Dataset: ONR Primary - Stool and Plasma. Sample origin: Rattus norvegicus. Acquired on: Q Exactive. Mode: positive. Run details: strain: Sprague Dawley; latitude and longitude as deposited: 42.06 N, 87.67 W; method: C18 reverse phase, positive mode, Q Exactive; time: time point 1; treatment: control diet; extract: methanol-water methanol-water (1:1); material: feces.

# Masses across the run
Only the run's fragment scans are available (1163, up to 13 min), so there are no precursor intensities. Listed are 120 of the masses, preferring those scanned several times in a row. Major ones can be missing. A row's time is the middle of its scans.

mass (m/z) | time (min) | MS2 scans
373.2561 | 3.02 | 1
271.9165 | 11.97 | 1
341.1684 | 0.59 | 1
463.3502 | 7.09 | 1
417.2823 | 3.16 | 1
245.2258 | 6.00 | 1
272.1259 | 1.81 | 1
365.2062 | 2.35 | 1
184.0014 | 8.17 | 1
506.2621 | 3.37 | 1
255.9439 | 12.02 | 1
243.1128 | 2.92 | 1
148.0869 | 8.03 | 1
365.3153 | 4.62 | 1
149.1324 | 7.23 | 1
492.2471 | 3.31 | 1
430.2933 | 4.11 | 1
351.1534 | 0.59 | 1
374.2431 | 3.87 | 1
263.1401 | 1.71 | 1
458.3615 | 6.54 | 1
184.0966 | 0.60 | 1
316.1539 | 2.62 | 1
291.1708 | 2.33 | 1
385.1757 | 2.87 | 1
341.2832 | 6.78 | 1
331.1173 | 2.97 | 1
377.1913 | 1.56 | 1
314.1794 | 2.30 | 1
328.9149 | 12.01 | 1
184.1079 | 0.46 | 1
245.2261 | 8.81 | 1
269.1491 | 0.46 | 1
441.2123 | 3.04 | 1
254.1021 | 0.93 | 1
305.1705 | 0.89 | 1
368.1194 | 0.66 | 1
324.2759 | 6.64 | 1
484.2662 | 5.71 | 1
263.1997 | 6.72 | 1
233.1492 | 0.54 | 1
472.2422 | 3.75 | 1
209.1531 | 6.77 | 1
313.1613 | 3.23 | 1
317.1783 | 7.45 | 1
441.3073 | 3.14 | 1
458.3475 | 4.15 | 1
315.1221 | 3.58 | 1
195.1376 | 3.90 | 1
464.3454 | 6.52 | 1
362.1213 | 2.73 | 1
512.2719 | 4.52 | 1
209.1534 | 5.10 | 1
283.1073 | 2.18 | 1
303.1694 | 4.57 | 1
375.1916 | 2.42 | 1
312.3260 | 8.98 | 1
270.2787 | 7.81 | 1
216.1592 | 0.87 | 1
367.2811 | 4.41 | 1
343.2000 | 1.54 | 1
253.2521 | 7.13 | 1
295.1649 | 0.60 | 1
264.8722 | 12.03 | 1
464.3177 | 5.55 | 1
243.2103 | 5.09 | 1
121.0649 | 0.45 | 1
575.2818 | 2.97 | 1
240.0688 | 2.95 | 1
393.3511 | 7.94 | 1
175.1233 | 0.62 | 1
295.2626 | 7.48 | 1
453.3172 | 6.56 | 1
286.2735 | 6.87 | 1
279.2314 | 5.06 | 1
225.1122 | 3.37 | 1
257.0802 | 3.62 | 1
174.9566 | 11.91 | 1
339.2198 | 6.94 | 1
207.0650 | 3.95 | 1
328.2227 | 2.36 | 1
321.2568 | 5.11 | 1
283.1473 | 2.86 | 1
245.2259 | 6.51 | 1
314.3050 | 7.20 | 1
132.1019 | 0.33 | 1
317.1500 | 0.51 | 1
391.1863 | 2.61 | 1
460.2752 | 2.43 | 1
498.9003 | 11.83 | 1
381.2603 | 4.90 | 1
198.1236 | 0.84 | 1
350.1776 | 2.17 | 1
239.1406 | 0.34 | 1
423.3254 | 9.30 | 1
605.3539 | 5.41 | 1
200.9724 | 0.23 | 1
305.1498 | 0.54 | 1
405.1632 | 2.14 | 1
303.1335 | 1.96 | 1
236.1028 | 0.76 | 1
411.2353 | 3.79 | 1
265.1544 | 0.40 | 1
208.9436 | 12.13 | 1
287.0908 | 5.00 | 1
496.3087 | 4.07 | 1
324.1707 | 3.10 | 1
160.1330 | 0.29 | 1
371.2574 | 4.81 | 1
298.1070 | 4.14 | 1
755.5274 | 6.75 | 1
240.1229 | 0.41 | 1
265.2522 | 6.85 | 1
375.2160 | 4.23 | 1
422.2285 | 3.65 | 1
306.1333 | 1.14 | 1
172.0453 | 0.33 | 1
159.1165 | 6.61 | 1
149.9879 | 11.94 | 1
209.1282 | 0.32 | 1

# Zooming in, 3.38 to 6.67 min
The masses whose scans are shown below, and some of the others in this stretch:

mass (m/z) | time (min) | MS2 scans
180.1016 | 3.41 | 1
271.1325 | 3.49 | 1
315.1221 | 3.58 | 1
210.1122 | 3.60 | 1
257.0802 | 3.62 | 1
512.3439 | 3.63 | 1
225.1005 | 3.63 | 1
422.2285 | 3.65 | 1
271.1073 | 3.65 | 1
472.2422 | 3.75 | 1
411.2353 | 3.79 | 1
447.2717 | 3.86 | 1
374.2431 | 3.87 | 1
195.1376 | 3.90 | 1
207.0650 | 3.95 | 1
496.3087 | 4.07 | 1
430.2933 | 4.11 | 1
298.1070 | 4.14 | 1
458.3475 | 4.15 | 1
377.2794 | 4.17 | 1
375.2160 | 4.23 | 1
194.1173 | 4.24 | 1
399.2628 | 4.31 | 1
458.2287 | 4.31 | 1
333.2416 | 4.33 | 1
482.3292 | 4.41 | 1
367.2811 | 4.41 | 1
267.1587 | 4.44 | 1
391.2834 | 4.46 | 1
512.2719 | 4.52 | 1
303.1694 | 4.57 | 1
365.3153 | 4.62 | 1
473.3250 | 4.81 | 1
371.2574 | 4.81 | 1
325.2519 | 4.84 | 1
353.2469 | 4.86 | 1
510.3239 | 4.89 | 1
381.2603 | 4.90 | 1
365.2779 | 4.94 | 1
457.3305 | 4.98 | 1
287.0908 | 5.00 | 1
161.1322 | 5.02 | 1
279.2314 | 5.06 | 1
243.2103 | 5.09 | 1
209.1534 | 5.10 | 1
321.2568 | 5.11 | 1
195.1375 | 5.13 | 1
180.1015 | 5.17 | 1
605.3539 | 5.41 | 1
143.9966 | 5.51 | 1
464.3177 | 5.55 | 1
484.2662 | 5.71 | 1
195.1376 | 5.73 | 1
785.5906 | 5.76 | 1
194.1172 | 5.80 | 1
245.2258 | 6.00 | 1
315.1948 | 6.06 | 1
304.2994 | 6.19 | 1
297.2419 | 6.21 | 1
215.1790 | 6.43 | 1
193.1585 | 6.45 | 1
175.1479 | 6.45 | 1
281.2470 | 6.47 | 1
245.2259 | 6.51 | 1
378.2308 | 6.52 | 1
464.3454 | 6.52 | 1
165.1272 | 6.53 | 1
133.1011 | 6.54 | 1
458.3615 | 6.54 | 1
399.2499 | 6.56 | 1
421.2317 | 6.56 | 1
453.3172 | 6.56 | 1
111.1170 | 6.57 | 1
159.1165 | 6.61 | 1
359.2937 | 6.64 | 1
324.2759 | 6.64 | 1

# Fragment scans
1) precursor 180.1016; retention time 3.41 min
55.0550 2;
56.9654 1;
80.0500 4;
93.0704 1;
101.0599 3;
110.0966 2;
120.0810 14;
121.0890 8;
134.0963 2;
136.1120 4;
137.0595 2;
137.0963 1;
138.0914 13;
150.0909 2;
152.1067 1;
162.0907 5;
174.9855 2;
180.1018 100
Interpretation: Composition C10H14NO2+; not identified further. (p = 0.99).
Peaks: 55.0550: C4H7+ | 80.0500: C5H6N+ | 93.0704: C7H9+ | 101.0599: C5H9O2+ | 110.0966: C7H12N+ | 120.0810: C8H10N+ | 121.0890: C8H11N+• | 134.0963: C9H12N+ | 136.1120: C9H14N+ | 137.0595: C8H9O2+ | 137.0963: C9H13O+ | 138.0914: C8H12NO+ | 150.0909: C9H12NO+ | 152.1067: C9H14NO+ | 162.0907: C10H12NO+ | 180.1018: precursor

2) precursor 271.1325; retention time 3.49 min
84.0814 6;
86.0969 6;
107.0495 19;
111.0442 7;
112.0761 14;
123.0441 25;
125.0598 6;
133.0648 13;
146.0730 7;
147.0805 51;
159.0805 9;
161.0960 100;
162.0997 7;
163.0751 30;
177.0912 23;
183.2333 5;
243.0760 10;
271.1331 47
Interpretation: Composition C17H19O3+; not identified further. (p = 1.00).
Peaks: 107.0495: C7H7O+ | 111.0442: C6H7O2+ | 123.0441: C7H7O2+ | 125.0598: C7H9O2+ | 133.0648: C9H9O+ | 147.0805: C10H11O+ | 159.0805: C11H11O+ | 161.0960: C11H13O+ | 163.0751: C10H11O2+ | 177.0912: C11H13O2+ | 271.1331: precursor

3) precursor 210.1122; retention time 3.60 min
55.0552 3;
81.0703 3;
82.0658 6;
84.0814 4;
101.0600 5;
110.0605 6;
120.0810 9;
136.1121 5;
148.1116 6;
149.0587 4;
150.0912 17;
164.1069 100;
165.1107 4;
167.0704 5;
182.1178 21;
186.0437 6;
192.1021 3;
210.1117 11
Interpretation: Composition C11H16NO3+; not identified further. (p = 1.00).
Peaks: 82.0658: C5H8N+ | 84.0814: C5H10N+ | 101.0600: C5H9O2+ | 110.0605: C6H8NO+ | 120.0810: C8H10N+ | 136.1121: C9H14N+ | 148.1116: C10H14N+ | 150.0912: C9H12NO+ | 164.1069: C10H14NO+ | 167.0704: C9H11O3+ | 182.1178: C10H16NO2+ | 210.1117: precursor

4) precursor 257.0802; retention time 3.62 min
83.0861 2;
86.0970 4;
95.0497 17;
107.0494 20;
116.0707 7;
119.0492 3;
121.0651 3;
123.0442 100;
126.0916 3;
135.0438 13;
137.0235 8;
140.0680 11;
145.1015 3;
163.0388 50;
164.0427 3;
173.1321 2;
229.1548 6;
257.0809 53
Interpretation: Level 3: C15H12O4 | [M+H]+ | Dihydrodaidzein or isomer | O=C1c2ccc(O)cc2OCC1c1ccc(O)cc1. Compound class: Phenylpropanoids and polyketides > Isoflavonoids.
Peaks: 95.0497: C6H7O+ | 107.0494: C7H7O+ | 121.0651: C8H9O+ | 123.0442: C7H7O2+ | 135.0438: C8H7O2+ | 137.0235: C7H5O3+ | 163.0388: C9H7O3+ | 257.0809: precursor

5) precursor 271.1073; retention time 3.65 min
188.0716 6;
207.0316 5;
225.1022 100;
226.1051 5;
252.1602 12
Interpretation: C15H15N2O3+; most likely C15H14N2O3 as [M+H]+. No structure assigned. (p = 0.73).
Peaks: 188.0716: C11H10NO2+ | 225.1022: C14H13N2O+
Structure candidates for C15H14N2O3 [M+H]+, most likely first: Cuscutamine, O=C(O)C1Cc2c([nH]c3ccccc23)C2CCC(=O)N12, p=0.13 | 2-(but-2-ynoylamino)-3-(1H-indol-3-yl)propanoic acid, CC#CC(=O)NC(Cc1c[nH]c2ccccc12)C(=O)O, p=0.09 | none of these, p=0.78

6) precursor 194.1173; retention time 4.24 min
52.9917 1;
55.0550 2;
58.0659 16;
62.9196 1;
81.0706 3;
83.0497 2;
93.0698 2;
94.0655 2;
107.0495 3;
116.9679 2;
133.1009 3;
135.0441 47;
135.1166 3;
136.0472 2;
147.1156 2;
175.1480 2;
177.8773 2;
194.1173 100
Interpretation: Composition C11H16NO2+; not identified further. (p = 1.00).
Peaks: 58.0659: C3H8N+ | 81.0706: C6H9+ | 93.0698: C7H9+ | 94.0655: C6H8N+ | 107.0495: C7H7O+ | 133.1009: C10H13+ | 135.0441: C8H7O2+ | 135.1166: C10H15+ | 194.1173: precursor

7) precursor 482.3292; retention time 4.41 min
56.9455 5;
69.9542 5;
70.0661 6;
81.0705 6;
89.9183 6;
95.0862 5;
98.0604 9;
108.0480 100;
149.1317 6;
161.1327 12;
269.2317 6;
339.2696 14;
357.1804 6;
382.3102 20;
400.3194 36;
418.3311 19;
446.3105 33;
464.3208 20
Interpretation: C27H48NO4S+; most likely C27H47NO4S as [M+H]+. No structure assigned. (p = 0.96). Likely class: Steroids and steroid derivatives.
Peaks: 70.0661: C4H8N+ | 81.0705: C6H9+ | 95.0862: C7H11+ | 98.0604: C5H8NO+ | 108.0480: C3H10NOS+ | 149.1317: C11H17+ | 161.1327: C12H17+ | 339.2696: C24H35O+ | 382.3102: C26H40NO+ | 418.3311: C26H44NO3+ | 446.3105: C27H44NO2S+ | 464.3208: C27H46NO3S+
Structure candidates for C27H47NO4S [M+H]+, most likely first: CC(CCC(=O)NCCS(C)=O)C1CCC2C3C(O)CC4CC(O)CCC4(C)C3CCC12C, p=0.22 | CC(CCC(=O)NCCS(C)=O)C1CCC2C3CCC4CC(O)CCC4(C)C3CC(O)C12C, p=0.15 | CC(CCC(=O)NCCS(C)=O)C1CCC2C3CC(O)C4CC(O)CCC4(C)C3CCC12C (in silico), p=0.04 | none of these, p=0.59

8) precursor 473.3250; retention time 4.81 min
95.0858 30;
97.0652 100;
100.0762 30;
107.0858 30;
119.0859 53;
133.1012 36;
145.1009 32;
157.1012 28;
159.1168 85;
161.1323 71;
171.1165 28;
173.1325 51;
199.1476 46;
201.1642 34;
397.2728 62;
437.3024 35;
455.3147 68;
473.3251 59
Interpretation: Composition C29H45O5+; not identified further. (p = 1.00).
Peaks: 95.0858: C7H11+ | 97.0652: C6H9O+ | 107.0858: C8H11+ | 119.0859: C9H11+ | 133.1012: C10H13+ | 145.1009: C11H13+ | 157.1012: C12H13+ | 159.1168: C12H15+ | 161.1323: C12H17+ | 171.1165: C13H15+ | 173.1325: C13H17+ | 199.1476: C15H19+ | 201.1642: C15H21+ | 397.2728: C26H37O3+ | 455.3147: C29H43O4+ | 473.3251: precursor

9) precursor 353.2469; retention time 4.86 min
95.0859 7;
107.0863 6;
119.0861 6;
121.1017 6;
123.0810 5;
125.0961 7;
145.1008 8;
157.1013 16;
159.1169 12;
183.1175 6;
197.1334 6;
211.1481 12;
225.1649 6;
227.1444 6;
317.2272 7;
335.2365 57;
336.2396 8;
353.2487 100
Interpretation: Composition C24H33O2+; not identified further. (p = 0.99). Likely class: Steroids and steroid derivatives. May be an in-source fragment.
Peaks: 95.0859: C7H11+ | 107.0863: C8H11+ | 119.0861: C9H11+ | 121.1017: C9H13+ | 123.0810: C8H11O+ | 125.0961: C8H13O+ | 145.1008: C11H13+ | 157.1013: C12H13+ | 159.1169: C12H15+ | 183.1175: C14H15+ | 197.1334: C15H17+ | 211.1481: C16H19+ | 225.1649: C17H21+ | 317.2272: C24H29+ | 335.2365: C24H31O+ | 353.2487: precursor

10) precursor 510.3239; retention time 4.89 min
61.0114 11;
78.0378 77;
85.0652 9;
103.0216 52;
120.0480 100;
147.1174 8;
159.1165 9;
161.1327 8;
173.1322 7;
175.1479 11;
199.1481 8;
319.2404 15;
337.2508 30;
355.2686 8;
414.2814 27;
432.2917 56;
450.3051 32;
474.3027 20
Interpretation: C28H48NO5S+; most likely C28H47NO5S as [M+H]+. No structure assigned. (p = 0.96). Likely class: Steroids and steroid derivatives.
Peaks: 61.0114: C2H5S+ | 78.0378: C2H8NS+ | 85.0652: C5H9O+ | 103.0216: C4H7OS+ | 120.0480: C4H10NOS+ | 147.1174: C11H15+ | 159.1165: C12H15+ | 161.1327: C12H17+ | 173.1322: C13H17+ | 175.1479: C13H19+ | 199.1481: C15H19+ | 414.2814: C26H40NOS+ | 450.3051: C26H44NO3S+ | 474.3027: C28H44NO3S+
Structure candidates for C28H47NO5S [M+H]+, most likely first: CC(=O)SCCNC(=O)CCC(C)C1CCC2C3C(O)C(O)C4CC(O)CCC4(C)C3CCC12C (in silico), p=0.15 | CC(=O)NCCSC(=O)CCC(C)C1CCC2C3C(O)C(O)C4CC(O)CCC4(C)C3CCC12C (in silico), p=0.05 | none of these, p=0.80

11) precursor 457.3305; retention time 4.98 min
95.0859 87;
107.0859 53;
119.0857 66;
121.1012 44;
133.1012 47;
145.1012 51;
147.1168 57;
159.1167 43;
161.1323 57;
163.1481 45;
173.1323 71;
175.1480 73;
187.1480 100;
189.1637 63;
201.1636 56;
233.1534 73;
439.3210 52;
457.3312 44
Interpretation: Level 3: related to the [M+H]+ ion of Platanic acid, CC(=O)C1CCC2(C(=O)O)CCC3(C)C(CCC4C5(C)CCC(O)C(C)(C)C5CCC43C)C12, with -H2 (-2.0157 Da). Formula C29H44O4, [M+H]+. Suggests two fewer hydrogens (one more ring or double bond). Treat the relationship as a lead only.
Peaks: 95.0859: C7H11+ | 107.0859: C8H11+ | 119.0857: C9H11+ | 121.1012: C9H13+ | 133.1012: C10H13+ | 145.1012: C11H13+ | 147.1168: C11H15+ | 159.1167: C12H15+ | 161.1323: C12H17+ | 163.1481: C12H19+ | 173.1323: C13H17+ | 175.1480: C13H19+ | 187.1480: C14H19+ | 189.1637: C14H21+ | 201.1636: C15H21+ | 233.1534: C15H21O2+ | 439.3210: C29H43O3+ | 457.3312: precursor

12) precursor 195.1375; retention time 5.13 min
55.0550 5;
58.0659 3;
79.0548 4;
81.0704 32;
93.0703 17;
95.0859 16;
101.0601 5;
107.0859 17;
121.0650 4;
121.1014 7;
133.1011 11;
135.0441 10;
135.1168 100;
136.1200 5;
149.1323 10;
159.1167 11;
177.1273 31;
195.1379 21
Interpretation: Composition C12H19O2+; not identified further. (p = 1.00).
Peaks: 55.0550: C4H7+ | 81.0704: C6H9+ | 93.0703: C7H9+ | 95.0859: C7H11+ | 101.0601: C5H9O2+ | 107.0859: C8H11+ | 121.1014: C9H13+ | 133.1011: C10H13+ | 135.1168: C10H15+ | 149.1323: C11H17+ | 159.1167: C12H15+ | 177.1273: C12H17O+ | 195.1379: precursor

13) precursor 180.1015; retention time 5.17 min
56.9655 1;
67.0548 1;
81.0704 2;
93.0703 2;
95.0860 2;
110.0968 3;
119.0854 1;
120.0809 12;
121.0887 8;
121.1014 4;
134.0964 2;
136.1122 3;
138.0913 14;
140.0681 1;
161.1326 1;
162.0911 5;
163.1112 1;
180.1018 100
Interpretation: Composition C10H14NO2+; not identified further. (p = 0.99).
Peaks: 67.0548: C5H7+ | 81.0704: C6H9+ | 93.0703: C7H9+ | 95.0860: C7H11+ | 110.0968: C7H12N+ | 119.0854: C9H11+ | 120.0809: C8H10N+ | 121.0887: C8H11N+• | 121.1014: C9H13+ | 134.0964: C9H12N+ | 136.1122: C9H14N+ | 138.0913: C8H12NO+ | 162.0911: C10H12NO+ | 180.1018: precursor

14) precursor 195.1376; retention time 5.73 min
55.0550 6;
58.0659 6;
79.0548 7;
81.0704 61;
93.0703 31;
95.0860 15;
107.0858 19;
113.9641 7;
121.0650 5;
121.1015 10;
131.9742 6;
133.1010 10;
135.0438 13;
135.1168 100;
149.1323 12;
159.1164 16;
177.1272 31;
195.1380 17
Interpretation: C12H19O2+; most likely C12H18O2 as [M+H]+. No structure assigned. (p = 0.95). Likely class: Lactones.
Peaks: 55.0550: C4H7+ | 79.0548: C6H7+ | 81.0704: C6H9+ | 93.0703: C7H9+ | 95.0860: C7H11+ | 107.0858: C8H11+ | 121.0650: C8H9O+ | 121.1015: C9H13+ | 133.1010: C10H13+ | 135.1168: C10H15+ | 149.1323: C11H17+ | 159.1164: C12H15+ | 177.1272: C12H17O+ | 195.1380: precursor

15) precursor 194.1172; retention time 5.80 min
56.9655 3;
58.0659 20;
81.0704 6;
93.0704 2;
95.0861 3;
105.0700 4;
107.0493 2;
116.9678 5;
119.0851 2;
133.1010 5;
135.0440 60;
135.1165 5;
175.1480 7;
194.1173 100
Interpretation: Composition C11H16NO2+; not identified further. (p = 1.00).
Peaks: 58.0659: C3H8N+ | 81.0704: C6H9+ | 95.0861: C7H11+ | 105.0700: C8H9+ | 133.1010: C10H13+ | 135.0440: C8H7O2+ | 135.1165: C10H15+ | 194.1173: precursor

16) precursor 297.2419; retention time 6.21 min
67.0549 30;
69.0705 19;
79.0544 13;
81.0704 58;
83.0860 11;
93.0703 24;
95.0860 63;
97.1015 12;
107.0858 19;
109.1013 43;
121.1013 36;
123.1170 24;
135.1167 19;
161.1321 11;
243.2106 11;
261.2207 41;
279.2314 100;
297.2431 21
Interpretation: Composition C18H33O3+; not identified further. (p = 1.00).
Peaks: 67.0549: C5H7+ | 69.0705: C5H9+ | 79.0544: C6H7+ | 81.0704: C6H9+ | 83.0860: C6H11+ | 93.0703: C7H9+ | 95.0860: C7H11+ | 97.1015: C7H13+ | 107.0858: C8H11+ | 109.1013: C8H13+ | 121.1013: C9H13+ | 123.1170: C9H15+ | 135.1167: C10H15+ | 161.1321: C12H17+ | 243.2106: C18H27+ | 261.2207: C18H29O+ | 279.2314: C18H31O2+ | 297.2431: precursor

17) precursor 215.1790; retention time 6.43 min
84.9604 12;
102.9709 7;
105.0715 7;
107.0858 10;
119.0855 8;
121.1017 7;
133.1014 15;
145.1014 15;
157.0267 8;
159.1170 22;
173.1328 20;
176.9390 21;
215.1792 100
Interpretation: Composition C16H23+; not identified further. (p = 0.99).
Peaks: 107.0858: C8H11+ | 119.0855: C9H11+ | 121.1017: C9H13+ | 133.1014: C10H13+ | 145.1014: C11H13+ | 159.1170: C12H15+ | 173.1328: C13H17+ | 215.1792: precursor

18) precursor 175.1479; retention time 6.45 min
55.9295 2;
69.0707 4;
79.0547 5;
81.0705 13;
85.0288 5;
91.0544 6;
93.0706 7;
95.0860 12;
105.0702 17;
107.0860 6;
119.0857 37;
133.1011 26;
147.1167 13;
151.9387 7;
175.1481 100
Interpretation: Composition C13H19+; not identified further. (p = 1.00).
Peaks: 69.0707: C5H9+ | 79.0547: C6H7+ | 81.0705: C6H9+ | 91.0544: C7H7+ | 93.0706: C7H9+ | 95.0860: C7H11+ | 105.0702: C8H9+ | 107.0860: C8H11+ | 119.0857: C9H11+ | 133.1011: C10H13+ | 147.1167: C11H15+ | 175.1481: precursor

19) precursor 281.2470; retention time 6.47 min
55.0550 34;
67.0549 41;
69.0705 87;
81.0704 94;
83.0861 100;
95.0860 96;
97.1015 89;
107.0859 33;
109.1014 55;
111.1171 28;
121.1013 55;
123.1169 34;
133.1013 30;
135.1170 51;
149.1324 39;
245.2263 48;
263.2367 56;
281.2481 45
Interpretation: Composition C18H33O2+; not identified further. (p = 1.00). Likely class: Fatty Acyls.
Peaks: 55.0550: C4H7+ | 67.0549: C5H7+ | 69.0705: C5H9+ | 81.0704: C6H9+ | 83.0861: C6H11+ | 95.0860: C7H11+ | 97.1015: C7H13+ | 107.0859: C8H11+ | 109.1014: C8H13+ | 111.1171: C8H15+ | 121.1013: C9H13+ | 123.1169: C9H15+ | 133.1013: C10H13+ | 135.1170: C10H15+ | 149.1324: C11H17+ | 245.2263: C18H29+ | 263.2367: C18H31O+ | 281.2481: precursor

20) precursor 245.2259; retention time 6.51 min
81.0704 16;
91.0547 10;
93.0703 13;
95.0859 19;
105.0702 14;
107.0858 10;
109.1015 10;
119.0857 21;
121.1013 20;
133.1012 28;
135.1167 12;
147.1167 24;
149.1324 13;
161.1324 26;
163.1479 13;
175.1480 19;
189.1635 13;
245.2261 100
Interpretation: Composition C18H29+; not identified further. (p = 1.00).
Peaks: 81.0704: C6H9+ | 91.0547: C7H7+ | 93.0703: C7H9+ | 95.0859: C7H11+ | 105.0702: C8H9+ | 107.0858: C8H11+ | 109.1015: C8H13+ | 119.0857: C9H11+ | 121.1013: C9H13+ | 133.1012: C10H13+ | 135.1167: C10H15+ | 147.1167: C11H15+ | 149.1324: C11H17+ | 161.1324: C12H17+ | 163.1479: C12H19+ | 175.1480: C13H19+ | 189.1635: C14H21+ | 245.2261: precursor

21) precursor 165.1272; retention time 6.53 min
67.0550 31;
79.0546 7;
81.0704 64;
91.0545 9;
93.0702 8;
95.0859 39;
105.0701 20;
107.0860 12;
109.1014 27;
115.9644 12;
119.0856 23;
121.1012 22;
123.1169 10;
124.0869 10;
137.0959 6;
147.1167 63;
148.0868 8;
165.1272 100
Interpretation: Composition C11H17O+; not identified further. (p = 1.00).
Peaks: 67.0550: C5H7+ | 79.0546: C6H7+ | 81.0704: C6H9+ | 91.0545: C7H7+ | 93.0702: C7H9+ | 95.0859: C7H11+ | 105.0701: C8H9+ | 107.0860: C8H11+ | 109.1014: C8H13+ | 119.0856: C9H11+ | 121.1012: C9H13+ | 123.1169: C9H15+ | 137.0959: C9H13O+ | 147.1167: C11H15+ | 165.1272: precursor

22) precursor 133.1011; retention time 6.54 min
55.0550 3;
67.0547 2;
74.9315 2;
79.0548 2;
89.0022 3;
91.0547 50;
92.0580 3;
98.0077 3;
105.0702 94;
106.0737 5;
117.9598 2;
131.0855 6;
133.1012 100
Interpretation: Composition C10H13+; not identified further. (p = 1.00).
Peaks: 91.0547: C7H7+ | 105.0702: C8H9+ | 133.1012: precursor

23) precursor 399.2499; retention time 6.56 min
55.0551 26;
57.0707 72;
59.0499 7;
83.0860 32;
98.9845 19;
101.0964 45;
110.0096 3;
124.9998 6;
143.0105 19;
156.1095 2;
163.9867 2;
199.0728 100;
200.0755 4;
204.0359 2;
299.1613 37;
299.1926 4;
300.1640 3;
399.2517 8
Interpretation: [M+H]+ of C18H39O7P: Tri(butoxyethyl)phosphate, CCCCOCCOP(=O)(OCCOCCCC)OCCOCCCC. (p = 0.97). Likely class: Organic phosphoric acids and derivatives.
Peaks: 55.0551: C4H7+ | 57.0707: C4H9+ (piece *CCCC) | 59.0499: C3H7O+ | 83.0860: C6H11+ | 98.9845: H4O4P+ | 101.0964: C6H13O+ (piece *CCOCCCC) | 124.9998: C2H6O4P+ | 143.0105: C2H8O5P+ | 199.0728: C6H16O5P+ | 299.1613: C12H28O6P+ (piece *OP(=O)(OCCOCCCC)OCCOCCCC) | 399.2517: precursor
Structure candidates for C18H39O7P [M+H]+, most likely first: Tri(butoxyethyl)phosphate, CCCCOCCOP(=O)(OCCOCCCC)OCCOCCCC, p=0.97 | none of these, p=0.03

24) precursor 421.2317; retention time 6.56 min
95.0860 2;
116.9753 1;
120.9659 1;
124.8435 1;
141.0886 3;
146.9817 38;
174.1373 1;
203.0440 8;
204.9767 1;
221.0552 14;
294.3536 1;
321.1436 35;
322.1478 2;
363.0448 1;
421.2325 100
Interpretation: Comes out with scan 23, and the two masses fit one molecule, C18H39O7P, as [M+H]+ there and [M+Na]+ here. That would make the ion C18H39NaO7P+.
Peaks: 95.0860: C7H11+ | 141.0886: C6H14NaO2+ | 146.9817: C2H5NaO4P+ | 203.0440: C6H13NaO4P+ | 221.0552: C6H15NaO5P+ | 321.1436: C12H27NaO6P+ | 421.2325: precursor
Structure candidates for C18H39O7P [M+Na]+, most likely first: Tri(butoxyethyl)phosphate, CCCCOCCOP(=O)(OCCOCCCC)OCCOCCCC, p=0.17 | none of these, p=0.83

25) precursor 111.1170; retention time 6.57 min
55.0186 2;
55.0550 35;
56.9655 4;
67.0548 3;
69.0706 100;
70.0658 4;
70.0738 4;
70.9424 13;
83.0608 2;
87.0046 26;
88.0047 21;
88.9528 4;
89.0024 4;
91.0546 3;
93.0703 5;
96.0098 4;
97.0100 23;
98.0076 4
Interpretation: Composition C8H15+; not identified further. (p = 0.99).
Peaks: 55.0550: C4H7+ | 69.0706: C5H9+

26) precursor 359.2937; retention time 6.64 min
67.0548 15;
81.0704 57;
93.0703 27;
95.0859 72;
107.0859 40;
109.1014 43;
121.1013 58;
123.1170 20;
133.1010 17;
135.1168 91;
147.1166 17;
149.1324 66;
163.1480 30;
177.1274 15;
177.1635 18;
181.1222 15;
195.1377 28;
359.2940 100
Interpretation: Level 2: Lithocholic acid | C24H40O3 | [M+H-H2O]+ | CC(CCC(=O)O)C1CCC2C3CCC4CC(O)CCC4(C)C3CCC12C. (Steroids and steroid derivatives).
Peaks: 67.0548: C5H7+ | 81.0704: C6H9+ | 93.0703: C7H9+ | 95.0859: C7H11+ | 107.0859: C8H11+ | 109.1014: C8H13+ | 121.1013: C9H13+ | 123.1170: C9H15+ | 133.1010: C10H13+ | 135.1168: C10H15+ | 147.1166: C11H15+ | 149.1324: C11H17+ | 163.1480: C12H19+ | 177.1274: C12H17O+ | 177.1635: C13H21+ | 181.1222: C11H17O2+ | 195.1377: C12H19O2+ | 359.2940: precursor

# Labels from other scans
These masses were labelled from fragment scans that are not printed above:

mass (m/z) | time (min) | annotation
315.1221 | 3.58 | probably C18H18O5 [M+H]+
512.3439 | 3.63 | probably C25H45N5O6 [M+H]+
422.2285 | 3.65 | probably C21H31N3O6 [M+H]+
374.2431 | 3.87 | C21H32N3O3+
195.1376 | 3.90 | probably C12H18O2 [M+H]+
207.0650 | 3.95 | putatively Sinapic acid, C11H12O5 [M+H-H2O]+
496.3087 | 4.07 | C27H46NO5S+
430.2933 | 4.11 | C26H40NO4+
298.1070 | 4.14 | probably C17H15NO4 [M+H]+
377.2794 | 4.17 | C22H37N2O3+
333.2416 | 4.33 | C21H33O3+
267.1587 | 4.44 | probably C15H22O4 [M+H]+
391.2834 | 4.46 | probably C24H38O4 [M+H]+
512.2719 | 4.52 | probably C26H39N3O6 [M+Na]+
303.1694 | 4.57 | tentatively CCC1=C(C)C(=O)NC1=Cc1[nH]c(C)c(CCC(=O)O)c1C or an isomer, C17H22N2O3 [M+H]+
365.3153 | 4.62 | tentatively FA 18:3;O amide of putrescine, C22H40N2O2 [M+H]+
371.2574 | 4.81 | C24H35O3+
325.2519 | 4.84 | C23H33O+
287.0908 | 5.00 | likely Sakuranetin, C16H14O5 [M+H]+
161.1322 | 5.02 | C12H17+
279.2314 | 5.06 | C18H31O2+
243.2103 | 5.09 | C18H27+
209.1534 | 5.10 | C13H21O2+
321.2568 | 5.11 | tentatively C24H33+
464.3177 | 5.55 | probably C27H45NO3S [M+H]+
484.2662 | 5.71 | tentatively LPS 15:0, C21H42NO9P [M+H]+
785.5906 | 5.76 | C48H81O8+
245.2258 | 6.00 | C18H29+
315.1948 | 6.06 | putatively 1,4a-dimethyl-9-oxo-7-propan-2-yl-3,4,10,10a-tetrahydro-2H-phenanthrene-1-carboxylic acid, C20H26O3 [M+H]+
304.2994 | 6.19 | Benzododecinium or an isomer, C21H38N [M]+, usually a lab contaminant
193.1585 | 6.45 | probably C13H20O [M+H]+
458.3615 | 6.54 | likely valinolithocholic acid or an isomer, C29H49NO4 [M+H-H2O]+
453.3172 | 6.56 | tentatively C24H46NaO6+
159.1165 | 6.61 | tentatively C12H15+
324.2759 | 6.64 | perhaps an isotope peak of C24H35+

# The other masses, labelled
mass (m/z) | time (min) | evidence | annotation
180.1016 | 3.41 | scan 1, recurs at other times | C10H14NO2+ (perhaps background, or a peak's tail)
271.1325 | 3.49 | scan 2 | C17H19O3+
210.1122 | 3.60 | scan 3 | C11H16NO3+
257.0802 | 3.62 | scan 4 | tentatively Dihydrodaidzein or an isomer, C15H12O4 [M+H]+
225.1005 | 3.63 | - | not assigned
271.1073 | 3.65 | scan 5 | probably C15H14N2O3 [M+H]+
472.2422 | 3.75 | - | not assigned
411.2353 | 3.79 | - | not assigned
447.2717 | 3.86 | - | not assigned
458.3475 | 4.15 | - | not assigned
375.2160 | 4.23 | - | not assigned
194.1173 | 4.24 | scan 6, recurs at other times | C11H16NO2+ (perhaps background, or a peak's tail)
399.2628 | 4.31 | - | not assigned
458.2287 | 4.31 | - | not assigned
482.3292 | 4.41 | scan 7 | probably C27H47NO4S [M+H]+
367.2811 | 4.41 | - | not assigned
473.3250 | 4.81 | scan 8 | C29H45O5+
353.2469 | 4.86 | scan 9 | C24H33O2+
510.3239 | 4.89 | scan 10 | probably C28H47NO5S [M+H]+
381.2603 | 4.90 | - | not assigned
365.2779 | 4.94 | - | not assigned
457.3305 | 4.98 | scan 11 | probably C29H44O4 [M+H]+
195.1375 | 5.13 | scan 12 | C12H19O2+
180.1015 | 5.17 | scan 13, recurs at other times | C10H14NO2+ (perhaps background, or a peak's tail)
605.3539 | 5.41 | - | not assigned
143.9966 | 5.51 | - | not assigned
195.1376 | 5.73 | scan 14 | probably C12H18O2 [M+H]+
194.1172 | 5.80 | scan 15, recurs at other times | C11H16NO2+ (perhaps background, or a peak's tail)
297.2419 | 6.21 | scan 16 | C18H33O3+
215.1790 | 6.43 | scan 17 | C16H23+
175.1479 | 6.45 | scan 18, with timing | probably [M+H-H2O]+ of the molecule that gives 193.1585 (C13H20O)
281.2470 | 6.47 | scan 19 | C18H33O2+
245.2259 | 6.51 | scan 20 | C18H29+
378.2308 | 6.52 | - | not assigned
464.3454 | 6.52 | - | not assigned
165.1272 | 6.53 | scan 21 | C11H17O+
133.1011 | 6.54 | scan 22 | C10H13+
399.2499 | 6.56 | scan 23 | Tri(butoxyethyl)phosphate, C18H39O7P [M+H]+, usually a lab contaminant
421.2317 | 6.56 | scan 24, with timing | probably [M+Na]+ of the molecule that gives 399.2499 (Tri(butoxyethyl)phosphate), usually a lab contaminant
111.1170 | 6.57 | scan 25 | C8H15+
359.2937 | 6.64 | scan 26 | putatively Lithocholic acid, C24H40O3 [M+H-H2O]+

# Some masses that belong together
- At 6.45 min, 2 masses probably come from one molecule, C13H20O: 193.1585 [M+H]+ and 175.1479 [M+H-H2O]+.
- At 6.56 min, 2 masses probably come from one molecule, Tri(butoxyethyl)phosphate (C18H39O7P), usually a lab contaminant: 399.2499 [M+H]+ and 421.2317 [M+Na]+.